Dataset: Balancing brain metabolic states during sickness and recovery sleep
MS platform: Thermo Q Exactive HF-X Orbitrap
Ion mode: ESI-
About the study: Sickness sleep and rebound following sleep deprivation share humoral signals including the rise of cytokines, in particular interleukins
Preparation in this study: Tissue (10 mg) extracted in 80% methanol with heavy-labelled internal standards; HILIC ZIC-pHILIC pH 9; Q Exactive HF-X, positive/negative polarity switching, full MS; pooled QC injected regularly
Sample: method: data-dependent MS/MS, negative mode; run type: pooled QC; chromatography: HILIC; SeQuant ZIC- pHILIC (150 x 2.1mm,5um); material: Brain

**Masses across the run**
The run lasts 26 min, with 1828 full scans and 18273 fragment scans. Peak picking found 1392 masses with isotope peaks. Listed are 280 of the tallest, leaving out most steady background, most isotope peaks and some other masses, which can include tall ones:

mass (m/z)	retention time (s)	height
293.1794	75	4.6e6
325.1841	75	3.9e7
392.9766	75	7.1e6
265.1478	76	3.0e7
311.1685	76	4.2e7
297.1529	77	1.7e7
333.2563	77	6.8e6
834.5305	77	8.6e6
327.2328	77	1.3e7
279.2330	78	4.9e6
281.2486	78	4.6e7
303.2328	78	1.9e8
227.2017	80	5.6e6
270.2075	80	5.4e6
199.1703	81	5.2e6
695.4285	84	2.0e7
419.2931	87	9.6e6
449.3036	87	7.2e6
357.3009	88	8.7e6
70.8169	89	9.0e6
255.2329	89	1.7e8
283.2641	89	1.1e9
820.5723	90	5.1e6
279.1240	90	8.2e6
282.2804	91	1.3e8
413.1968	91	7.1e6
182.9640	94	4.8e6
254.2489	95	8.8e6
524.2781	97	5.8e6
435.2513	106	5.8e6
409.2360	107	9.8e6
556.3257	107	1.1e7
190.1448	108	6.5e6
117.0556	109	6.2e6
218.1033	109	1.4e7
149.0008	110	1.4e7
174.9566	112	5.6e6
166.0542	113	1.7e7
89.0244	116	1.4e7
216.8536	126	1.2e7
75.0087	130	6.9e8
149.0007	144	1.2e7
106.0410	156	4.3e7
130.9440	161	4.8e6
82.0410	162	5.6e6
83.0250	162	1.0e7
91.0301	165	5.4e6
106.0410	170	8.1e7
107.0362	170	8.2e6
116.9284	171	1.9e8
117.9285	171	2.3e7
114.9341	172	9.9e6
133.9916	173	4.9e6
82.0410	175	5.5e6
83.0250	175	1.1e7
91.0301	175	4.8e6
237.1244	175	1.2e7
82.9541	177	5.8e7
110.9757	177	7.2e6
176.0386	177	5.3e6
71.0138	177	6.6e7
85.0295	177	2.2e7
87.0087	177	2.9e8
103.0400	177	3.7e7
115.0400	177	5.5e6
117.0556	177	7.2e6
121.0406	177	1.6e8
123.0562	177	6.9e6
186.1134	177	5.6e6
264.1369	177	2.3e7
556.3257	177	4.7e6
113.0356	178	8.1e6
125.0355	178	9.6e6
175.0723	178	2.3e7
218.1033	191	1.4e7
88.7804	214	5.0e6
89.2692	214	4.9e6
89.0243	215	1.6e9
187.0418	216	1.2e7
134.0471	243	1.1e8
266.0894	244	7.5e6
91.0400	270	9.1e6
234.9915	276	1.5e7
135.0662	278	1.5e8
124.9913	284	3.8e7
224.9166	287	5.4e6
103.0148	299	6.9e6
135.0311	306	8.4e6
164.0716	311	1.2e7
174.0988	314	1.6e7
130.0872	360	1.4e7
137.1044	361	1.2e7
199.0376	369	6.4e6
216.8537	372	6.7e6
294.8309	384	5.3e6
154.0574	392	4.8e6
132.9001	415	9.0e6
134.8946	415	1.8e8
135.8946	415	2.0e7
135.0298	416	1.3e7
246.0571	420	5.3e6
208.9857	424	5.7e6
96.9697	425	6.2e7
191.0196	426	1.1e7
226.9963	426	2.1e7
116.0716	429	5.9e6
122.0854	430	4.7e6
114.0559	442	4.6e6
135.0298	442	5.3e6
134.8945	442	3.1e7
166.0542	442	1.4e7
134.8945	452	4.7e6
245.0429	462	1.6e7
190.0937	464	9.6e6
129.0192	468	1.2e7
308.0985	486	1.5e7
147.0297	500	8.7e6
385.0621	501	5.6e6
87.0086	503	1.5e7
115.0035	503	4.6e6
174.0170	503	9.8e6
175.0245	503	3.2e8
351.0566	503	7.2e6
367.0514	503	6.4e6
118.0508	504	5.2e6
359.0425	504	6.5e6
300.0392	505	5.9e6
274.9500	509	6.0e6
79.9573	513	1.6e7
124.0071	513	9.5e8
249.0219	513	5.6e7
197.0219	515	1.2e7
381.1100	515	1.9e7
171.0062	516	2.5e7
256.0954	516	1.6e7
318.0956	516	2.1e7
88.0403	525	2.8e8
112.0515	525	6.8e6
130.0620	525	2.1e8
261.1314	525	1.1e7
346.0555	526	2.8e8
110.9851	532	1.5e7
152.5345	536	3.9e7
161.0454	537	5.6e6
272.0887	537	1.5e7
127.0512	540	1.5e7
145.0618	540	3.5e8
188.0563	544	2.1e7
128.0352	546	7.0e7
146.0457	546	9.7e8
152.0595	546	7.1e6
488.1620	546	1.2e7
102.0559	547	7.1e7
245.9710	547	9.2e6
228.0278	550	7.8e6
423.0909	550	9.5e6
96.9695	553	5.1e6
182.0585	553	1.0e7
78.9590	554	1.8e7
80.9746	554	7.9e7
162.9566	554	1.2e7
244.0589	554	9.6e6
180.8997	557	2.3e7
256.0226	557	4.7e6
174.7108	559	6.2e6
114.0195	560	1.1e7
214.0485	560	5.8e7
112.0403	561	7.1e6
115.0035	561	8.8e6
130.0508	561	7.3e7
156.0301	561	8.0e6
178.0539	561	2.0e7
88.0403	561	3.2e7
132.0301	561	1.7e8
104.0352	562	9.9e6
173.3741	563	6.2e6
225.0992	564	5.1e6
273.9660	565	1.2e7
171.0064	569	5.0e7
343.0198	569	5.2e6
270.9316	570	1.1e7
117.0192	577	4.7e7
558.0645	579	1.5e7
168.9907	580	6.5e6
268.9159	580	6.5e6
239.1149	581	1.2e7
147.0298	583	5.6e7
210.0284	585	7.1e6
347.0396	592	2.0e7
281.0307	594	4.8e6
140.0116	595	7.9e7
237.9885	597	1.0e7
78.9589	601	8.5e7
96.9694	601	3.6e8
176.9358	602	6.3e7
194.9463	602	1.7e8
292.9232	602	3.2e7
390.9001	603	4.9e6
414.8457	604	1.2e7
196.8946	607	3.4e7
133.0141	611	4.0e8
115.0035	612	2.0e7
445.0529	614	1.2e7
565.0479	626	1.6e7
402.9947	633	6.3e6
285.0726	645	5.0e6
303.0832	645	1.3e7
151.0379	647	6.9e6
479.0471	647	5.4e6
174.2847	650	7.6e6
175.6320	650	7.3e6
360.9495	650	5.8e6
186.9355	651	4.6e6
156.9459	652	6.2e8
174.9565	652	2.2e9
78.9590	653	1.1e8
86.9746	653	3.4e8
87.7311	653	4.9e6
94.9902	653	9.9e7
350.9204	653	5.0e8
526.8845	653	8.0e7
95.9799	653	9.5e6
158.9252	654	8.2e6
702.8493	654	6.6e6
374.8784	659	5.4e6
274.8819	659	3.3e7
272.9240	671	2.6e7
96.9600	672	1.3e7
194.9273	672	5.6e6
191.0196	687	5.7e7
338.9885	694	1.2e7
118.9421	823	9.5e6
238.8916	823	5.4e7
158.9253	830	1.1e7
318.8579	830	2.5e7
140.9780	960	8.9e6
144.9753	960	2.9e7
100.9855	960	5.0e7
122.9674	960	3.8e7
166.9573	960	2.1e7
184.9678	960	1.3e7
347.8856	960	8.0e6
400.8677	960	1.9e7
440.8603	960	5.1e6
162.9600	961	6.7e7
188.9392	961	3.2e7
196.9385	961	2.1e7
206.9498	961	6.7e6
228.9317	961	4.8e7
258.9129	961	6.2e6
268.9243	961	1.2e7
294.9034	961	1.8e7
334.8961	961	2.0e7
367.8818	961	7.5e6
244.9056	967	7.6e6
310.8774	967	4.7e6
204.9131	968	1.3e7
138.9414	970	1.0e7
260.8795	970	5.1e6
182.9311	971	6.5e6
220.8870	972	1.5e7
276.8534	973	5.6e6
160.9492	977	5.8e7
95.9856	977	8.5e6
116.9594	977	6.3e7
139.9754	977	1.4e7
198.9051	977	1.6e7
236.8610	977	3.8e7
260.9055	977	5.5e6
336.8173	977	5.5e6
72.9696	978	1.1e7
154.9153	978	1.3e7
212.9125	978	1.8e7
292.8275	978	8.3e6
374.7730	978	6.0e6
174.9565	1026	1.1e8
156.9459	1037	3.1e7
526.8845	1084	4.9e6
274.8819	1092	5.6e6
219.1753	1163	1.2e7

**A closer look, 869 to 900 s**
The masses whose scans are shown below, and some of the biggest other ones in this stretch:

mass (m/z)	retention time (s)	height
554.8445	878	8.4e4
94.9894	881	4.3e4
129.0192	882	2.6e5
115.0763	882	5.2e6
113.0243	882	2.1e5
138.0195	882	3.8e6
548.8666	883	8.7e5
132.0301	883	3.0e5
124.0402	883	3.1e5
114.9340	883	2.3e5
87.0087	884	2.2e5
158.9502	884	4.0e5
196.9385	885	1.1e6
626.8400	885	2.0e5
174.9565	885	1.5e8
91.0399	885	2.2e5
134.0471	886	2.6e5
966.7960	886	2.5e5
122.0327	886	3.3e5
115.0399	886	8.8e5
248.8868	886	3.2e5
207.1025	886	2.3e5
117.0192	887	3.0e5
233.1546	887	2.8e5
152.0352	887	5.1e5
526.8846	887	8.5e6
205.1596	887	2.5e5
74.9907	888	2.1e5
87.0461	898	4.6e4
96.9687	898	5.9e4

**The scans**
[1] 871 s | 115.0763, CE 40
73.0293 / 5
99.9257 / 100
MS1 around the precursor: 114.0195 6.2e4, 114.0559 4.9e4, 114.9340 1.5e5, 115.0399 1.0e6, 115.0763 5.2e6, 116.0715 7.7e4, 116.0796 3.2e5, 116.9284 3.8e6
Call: Tentative composition C6H11O2-. Some main peaks are unassigned, so the spectrum may be mixed.

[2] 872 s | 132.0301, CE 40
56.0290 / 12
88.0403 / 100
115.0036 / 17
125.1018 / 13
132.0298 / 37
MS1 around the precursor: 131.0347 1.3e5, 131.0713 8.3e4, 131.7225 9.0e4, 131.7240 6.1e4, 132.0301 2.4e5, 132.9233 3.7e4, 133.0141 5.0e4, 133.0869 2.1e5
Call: Ion formula C4H6NO4-; adduct and structure open. (p = 1.00) Likely class: Carboxylic acids and derivatives.

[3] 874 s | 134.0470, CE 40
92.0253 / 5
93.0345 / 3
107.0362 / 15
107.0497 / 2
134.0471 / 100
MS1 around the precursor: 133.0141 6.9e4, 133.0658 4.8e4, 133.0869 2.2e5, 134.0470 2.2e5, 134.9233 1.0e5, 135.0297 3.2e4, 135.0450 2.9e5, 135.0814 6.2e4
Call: Ion formula C5H4N5-; adduct and structure open. (p = 1.00)

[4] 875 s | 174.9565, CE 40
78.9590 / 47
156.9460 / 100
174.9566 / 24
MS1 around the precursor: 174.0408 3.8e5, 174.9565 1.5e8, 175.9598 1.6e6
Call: [M-H]- of CH6O6P2, probably Medronic acid, O=P(O)(O)CP(=O)(O)O. (p = 0.81). Likely class: Organic phosphonic acids and derivatives.
Structure candidates for CH6O6P2 [M-H]-, most likely first: Medronic acid, O=P(O)(O)CP(=O)(O)O, p=81%; none of these, p=19%

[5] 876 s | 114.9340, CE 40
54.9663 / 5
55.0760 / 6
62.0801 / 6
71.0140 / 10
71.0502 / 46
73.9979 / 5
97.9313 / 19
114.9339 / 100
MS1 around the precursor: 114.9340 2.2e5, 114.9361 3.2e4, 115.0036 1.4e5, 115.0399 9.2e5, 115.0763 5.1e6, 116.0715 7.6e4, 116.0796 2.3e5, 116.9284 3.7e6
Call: No confident match or formula. The spectrum may be mixed.

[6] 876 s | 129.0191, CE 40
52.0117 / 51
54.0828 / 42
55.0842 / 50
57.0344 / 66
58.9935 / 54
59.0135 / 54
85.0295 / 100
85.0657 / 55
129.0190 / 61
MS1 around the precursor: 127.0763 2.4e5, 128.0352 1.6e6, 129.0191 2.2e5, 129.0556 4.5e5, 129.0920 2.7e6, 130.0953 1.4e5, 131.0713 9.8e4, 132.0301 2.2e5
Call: Assigned product ions: 85.0295 C4H5O2-, 57.0344 C3H5O-. Ion formula C5H5O4-; adduct and structure open. The spectrum may be mixed.

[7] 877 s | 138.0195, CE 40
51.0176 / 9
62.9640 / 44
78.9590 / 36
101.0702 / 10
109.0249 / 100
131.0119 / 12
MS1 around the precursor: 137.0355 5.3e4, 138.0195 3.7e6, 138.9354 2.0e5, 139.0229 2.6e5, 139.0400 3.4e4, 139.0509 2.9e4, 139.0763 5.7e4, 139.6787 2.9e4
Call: C6H4NO3-; most likely C6H5NO3 as [M-H]-. No structure assigned. Some main peaks are unassigned, so the spectrum may be mixed.

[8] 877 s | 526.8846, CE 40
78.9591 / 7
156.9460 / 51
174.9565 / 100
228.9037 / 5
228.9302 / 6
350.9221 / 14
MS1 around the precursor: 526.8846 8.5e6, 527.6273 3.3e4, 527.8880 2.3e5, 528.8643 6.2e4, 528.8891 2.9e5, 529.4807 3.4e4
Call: Likely inorganic or metal-containing ion. (p = 0.80)

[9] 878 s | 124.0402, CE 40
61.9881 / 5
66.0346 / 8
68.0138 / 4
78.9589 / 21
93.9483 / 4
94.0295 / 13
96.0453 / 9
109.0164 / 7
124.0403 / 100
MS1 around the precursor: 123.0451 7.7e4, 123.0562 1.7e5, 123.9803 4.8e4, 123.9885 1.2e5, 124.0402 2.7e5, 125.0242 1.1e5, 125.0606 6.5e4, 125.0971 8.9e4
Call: Ion formula C6H6NO2-; adduct and structure open. (p = 1.00)

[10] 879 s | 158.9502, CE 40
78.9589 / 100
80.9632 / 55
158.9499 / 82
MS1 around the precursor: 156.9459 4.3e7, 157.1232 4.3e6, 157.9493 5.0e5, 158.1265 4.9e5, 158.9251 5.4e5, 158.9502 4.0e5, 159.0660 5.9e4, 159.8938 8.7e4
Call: Likely inorganic or metal-containing ion. (p = 0.80) The spectrum may be mixed.

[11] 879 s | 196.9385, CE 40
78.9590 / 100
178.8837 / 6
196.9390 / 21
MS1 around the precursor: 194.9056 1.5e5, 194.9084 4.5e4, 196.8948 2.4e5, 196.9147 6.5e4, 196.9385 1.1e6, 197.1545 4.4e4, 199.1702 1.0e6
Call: [M+Na-2H]- of CH6O6P2, probably Medronic acid, O=P(O)(O)CP(=O)(O)O. (p = 0.76) Likely class: Organic phosphonic acids and derivatives. Another ion of the same compound would help confirm this.

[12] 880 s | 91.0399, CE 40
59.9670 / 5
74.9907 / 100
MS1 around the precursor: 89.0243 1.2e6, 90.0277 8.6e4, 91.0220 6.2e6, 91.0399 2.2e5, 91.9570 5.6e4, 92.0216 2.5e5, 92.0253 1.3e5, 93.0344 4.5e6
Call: Tentative composition C3H7O3-. A better scan would help confirm this. Some main peaks are unassigned, so the spectrum may be mixed. The spectrum may be mixed.

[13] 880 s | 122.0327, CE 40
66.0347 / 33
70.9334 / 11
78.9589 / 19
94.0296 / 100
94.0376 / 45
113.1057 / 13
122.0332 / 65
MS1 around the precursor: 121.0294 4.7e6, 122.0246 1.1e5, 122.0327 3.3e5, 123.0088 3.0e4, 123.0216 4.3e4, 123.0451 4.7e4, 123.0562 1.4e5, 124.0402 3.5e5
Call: Neutral losses: CO to 94.0376.

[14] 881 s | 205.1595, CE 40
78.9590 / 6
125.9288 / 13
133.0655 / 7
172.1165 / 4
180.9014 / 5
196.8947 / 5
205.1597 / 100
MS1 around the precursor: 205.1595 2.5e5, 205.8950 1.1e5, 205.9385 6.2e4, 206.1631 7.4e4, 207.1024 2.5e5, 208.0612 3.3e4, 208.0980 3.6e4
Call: Tentative composition C14H21O-. This spectrum alone may not be enough to confirm it.

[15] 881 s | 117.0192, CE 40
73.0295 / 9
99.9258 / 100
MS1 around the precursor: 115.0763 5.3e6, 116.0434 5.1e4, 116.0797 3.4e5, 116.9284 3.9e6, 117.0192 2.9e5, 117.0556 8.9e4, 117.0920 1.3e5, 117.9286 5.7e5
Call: Ion formula C4H5O4-; adduct and structure open. The spectrum may be mixed.

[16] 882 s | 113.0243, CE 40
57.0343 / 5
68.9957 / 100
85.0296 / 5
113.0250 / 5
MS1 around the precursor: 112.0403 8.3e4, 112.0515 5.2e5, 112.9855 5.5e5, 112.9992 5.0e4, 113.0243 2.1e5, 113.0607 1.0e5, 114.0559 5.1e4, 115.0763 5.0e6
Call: C5H5O3-; most likely C5H6O3 as [M-H]-. No structure assigned. Some main peaks are unassigned, so the spectrum may be mixed. The spectrum may be mixed.

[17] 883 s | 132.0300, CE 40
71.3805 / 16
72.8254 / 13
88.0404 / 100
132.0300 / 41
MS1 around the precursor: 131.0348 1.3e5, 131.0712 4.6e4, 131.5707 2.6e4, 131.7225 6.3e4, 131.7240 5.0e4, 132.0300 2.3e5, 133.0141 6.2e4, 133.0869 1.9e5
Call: Ion formula C4H6NO4-; adduct and structure open. A better scan would help confirm this. (p = 0.98)

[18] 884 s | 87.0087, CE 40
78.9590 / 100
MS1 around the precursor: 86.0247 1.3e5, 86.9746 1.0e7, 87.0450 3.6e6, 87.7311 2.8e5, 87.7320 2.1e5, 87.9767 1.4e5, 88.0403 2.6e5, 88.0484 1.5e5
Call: Tentative composition C3H3O3-. Some main peaks are unassigned, so the spectrum may be mixed. The spectrum may be mixed.

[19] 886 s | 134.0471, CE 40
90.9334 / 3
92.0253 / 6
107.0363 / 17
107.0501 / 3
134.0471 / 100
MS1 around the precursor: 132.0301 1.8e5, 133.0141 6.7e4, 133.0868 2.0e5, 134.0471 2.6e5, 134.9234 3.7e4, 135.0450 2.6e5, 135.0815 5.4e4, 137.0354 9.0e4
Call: Assigned ions: 107.0363 C4H3N4-, 92.0253 C4H2N3-. Ion formula C5H4N5-; adduct and structure open. (p = 1.00)

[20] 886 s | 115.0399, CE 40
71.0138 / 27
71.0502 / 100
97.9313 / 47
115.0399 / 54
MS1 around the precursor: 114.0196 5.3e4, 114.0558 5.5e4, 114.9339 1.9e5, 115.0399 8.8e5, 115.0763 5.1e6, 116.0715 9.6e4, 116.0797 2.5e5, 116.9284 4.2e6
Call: C5H7O3-; most likely C5H8O3 as [M-H]-. No structure assigned. (p = 0.98).
Structure candidates for C5H8O3 [M-H]-, most likely first: Levulinic acid, CC(=O)CCC(=O)O, p=21%; 3-Oxopentanoic acid, CCC(=O)CC(=O)O, p=6%; 5-oxopentanoate, O=CCCCC(=O)O, p=5%; none of these, p=68%

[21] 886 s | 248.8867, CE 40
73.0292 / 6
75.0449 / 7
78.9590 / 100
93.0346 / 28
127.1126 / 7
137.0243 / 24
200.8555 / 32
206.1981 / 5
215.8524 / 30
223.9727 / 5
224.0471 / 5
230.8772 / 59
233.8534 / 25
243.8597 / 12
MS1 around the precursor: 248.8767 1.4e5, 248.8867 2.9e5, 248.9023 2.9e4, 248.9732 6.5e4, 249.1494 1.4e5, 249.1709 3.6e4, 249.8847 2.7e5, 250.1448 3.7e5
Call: Likely inorganic or metal-containing ion. (p = 0.80) The spectrum may be mixed.

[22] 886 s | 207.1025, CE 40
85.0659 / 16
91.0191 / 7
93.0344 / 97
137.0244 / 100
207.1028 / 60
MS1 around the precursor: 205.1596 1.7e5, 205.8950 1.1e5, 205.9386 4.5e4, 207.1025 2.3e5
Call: Peaks explained: 137.0244 C7H5O3-, 93.0344 C6H5O-, 85.0659 C5H9O-. C12H15O3-; most likely C12H16O3 as [M-H]-. No structure assigned. (p = 1.00). Likely class: Benzene and substituted derivatives.
Structure candidates for C12H16O3 [M-H]-, most likely first: Isoamyl salicylate, CC(C)CCOC(=O)c1ccccc1O, p=32%; Amyl salicylate, CCCCCOC(=O)c1ccccc1O, p=21%; 2-methylbutyl 2-hydroxybenzoate, CCC(C)COC(=O)c1ccccc1O, p=4%; none of these, p=43%

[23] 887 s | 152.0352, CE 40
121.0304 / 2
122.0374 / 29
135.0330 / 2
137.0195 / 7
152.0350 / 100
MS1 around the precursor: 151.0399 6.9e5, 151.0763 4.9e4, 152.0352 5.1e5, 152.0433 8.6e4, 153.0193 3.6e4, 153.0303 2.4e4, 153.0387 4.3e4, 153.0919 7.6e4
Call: C7H6NO3-; most likely C7H7NO3 as [M-H]-. No structure assigned.

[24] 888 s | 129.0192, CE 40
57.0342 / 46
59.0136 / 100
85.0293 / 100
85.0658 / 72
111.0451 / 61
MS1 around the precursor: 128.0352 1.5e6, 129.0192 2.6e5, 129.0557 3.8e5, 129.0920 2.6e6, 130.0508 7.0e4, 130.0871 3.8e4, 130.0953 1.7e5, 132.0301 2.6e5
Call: Assigned ions: 85.0293 C4H5O2-, 59.0136 C2H3O2-, 57.0342 C3H5O-. Ion formula C5H5O4-; adduct and structure open. (p = 1.00)

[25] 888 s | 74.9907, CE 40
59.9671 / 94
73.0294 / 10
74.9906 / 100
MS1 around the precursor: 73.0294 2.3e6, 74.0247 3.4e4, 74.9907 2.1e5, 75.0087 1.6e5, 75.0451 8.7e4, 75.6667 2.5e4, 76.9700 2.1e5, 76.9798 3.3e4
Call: C2H3OS-; most likely C2H4OS as [M-H]-. No structure assigned. (p = 0.88) The spectrum may be mixed.
Structure candidates for C2H4OS [M-H]-, most likely first: Thioacetic acid, CC(=O)S, p=43%; none of these, p=57%

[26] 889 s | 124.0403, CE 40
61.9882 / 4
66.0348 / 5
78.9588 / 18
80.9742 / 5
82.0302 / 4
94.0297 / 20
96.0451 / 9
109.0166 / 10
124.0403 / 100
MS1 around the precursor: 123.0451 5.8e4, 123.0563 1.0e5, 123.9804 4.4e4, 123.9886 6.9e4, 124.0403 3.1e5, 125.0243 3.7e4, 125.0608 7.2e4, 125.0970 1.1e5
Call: Assigned ions: 96.0451 C5H6NO-, 94.0297 C5H4NO-, 82.0302 C4H4NO-, 66.0348 C4H4N-. Ion formula C6H6NO2-; adduct and structure open. (p = 1.00)

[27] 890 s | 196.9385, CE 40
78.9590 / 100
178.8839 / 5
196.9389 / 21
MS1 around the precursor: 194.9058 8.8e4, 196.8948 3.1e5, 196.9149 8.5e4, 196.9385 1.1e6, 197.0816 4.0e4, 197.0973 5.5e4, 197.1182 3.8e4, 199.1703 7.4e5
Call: Likely inorganic or metal-containing ion. (p = 0.80)

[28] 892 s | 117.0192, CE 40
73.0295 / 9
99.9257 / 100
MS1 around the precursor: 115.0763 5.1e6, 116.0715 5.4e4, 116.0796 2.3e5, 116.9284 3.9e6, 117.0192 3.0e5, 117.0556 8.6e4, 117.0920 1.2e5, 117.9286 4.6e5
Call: Ion formula C4H5O4-; adduct and structure open. The spectrum may be mixed.

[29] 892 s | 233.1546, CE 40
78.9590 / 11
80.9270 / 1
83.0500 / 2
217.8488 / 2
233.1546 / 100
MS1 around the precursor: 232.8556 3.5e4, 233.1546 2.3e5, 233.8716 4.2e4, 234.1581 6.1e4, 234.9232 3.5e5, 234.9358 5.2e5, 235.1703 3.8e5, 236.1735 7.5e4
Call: Tentative composition C15H21O2-.

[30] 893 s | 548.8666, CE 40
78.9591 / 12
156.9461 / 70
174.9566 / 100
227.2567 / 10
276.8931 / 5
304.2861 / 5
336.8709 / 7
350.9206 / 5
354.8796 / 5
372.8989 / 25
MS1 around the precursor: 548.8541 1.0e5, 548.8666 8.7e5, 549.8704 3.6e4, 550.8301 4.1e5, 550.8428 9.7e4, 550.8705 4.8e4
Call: Likely inorganic or metal-containing ion. (p = 0.80)

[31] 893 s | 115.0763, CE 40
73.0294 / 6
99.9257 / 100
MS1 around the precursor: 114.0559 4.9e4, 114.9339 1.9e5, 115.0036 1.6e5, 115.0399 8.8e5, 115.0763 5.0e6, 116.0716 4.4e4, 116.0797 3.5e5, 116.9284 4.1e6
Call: C6H11O2-; most likely C6H12O2 as [M-H]-. No structure assigned. Some main peaks are unassigned, so the spectrum may be mixed.

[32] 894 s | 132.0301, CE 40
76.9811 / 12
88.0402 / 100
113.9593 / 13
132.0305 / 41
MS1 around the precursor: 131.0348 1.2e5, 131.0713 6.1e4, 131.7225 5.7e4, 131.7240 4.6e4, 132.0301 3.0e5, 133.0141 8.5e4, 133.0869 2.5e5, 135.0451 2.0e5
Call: Ion formula C4H6NO4-; adduct and structure open. (p = 1.00)

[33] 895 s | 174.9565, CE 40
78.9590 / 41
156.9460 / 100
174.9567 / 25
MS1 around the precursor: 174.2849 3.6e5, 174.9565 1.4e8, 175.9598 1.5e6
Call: [M-H]- of CH6O6P2, probably Medronic acid, O=P(O)(O)CP(=O)(O)O. (p = 0.81). Likely class: Organic phosphonic acids and derivatives.
Structure candidates for CH6O6P2 [M-H]-, most likely first: Medronic acid, O=P(O)(O)CP(=O)(O)O, p=81%; none of these, p=19%

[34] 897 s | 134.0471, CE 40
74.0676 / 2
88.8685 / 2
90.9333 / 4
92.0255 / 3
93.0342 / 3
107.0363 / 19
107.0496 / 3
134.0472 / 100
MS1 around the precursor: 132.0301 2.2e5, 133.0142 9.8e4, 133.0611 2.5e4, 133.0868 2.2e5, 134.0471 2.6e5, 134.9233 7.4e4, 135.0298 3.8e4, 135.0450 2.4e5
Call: Ion formula C5H4N5-; adduct and structure open. (p = 1.00)

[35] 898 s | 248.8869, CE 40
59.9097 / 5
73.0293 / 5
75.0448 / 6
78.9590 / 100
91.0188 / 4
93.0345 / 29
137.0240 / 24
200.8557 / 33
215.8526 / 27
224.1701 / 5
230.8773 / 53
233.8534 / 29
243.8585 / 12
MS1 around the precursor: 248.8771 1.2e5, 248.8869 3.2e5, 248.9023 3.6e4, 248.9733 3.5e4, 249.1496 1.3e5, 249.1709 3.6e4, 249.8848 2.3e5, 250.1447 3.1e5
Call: Likely inorganic or metal-containing ion. (p = 0.80) The spectrum may be mixed.

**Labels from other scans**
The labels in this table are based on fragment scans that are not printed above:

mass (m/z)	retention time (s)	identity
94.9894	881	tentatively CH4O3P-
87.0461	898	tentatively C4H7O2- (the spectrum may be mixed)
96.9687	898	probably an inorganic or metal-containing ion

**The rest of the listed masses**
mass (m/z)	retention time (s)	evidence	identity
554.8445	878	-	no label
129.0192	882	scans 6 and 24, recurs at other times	probably C5H5O4- (the spectrum may be mixed) (perhaps background, or a peak's tail)
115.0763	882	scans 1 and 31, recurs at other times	probably C6H12O2 [M-H]- (the spectrum may be mixed) (perhaps background, or a peak's tail)
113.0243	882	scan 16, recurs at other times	probably C5H6O3 [M-H]- (the spectrum may be mixed) (perhaps background, or a peak's tail)
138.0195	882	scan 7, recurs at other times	probably C6H5NO3 [M-H]- (the spectrum may be mixed) (perhaps background, or a peak's tail)
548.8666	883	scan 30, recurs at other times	probably an inorganic or metal-containing ion (perhaps background, or a peak's tail)
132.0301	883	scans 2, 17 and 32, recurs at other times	C4H6NO4- (perhaps background, or a peak's tail)
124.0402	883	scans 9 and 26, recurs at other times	C6H6NO2- (perhaps background, or a peak's tail)
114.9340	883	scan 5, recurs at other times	no label (perhaps background, or a peak's tail)
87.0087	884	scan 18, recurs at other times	tentatively C3H3O3- (the spectrum may be mixed) (perhaps background, or a peak's tail)
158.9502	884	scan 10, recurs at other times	probably an inorganic or metal-containing ion (perhaps background, or a peak's tail)
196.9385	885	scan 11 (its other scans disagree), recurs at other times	likely Medronic acid, CH6O6P2 [M+Na-2H]- (perhaps background, or a peak's tail)
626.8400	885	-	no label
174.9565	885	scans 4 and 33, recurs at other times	likely Medronic acid, CH6O6P2 [M-H]- (perhaps background, or a peak's tail)
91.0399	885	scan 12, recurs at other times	tentatively C3H7O3- (the spectrum may be mixed) (perhaps background, or a peak's tail)
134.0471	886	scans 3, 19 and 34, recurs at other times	C5H4N5- (perhaps background, or a peak's tail)
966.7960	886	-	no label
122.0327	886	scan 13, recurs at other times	no label (perhaps background, or a peak's tail)
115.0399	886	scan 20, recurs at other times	probably C5H8O3 [M-H]- (perhaps background, or a peak's tail)
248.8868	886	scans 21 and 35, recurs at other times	probably an inorganic or metal-containing ion (perhaps background, or a peak's tail)
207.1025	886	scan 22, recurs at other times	probably C12H16O3 [M-H]- (perhaps background, or a peak's tail)
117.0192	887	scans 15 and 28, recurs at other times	probably C4H5O4- (the spectrum may be mixed) (perhaps background, or a peak's tail)
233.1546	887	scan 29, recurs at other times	tentatively C15H21O2- (perhaps background, or a peak's tail)
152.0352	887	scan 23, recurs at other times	probably C7H7NO3 [M-H]- (perhaps background, or a peak's tail)
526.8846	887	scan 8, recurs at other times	probably an inorganic or metal-containing ion (perhaps background, or a peak's tail)
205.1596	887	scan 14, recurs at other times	tentatively C14H21O- (perhaps background, or a peak's tail)
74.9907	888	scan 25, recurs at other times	probably C2H4OS [M-H]- (the spectrum may be mixed) (perhaps background, or a peak's tail)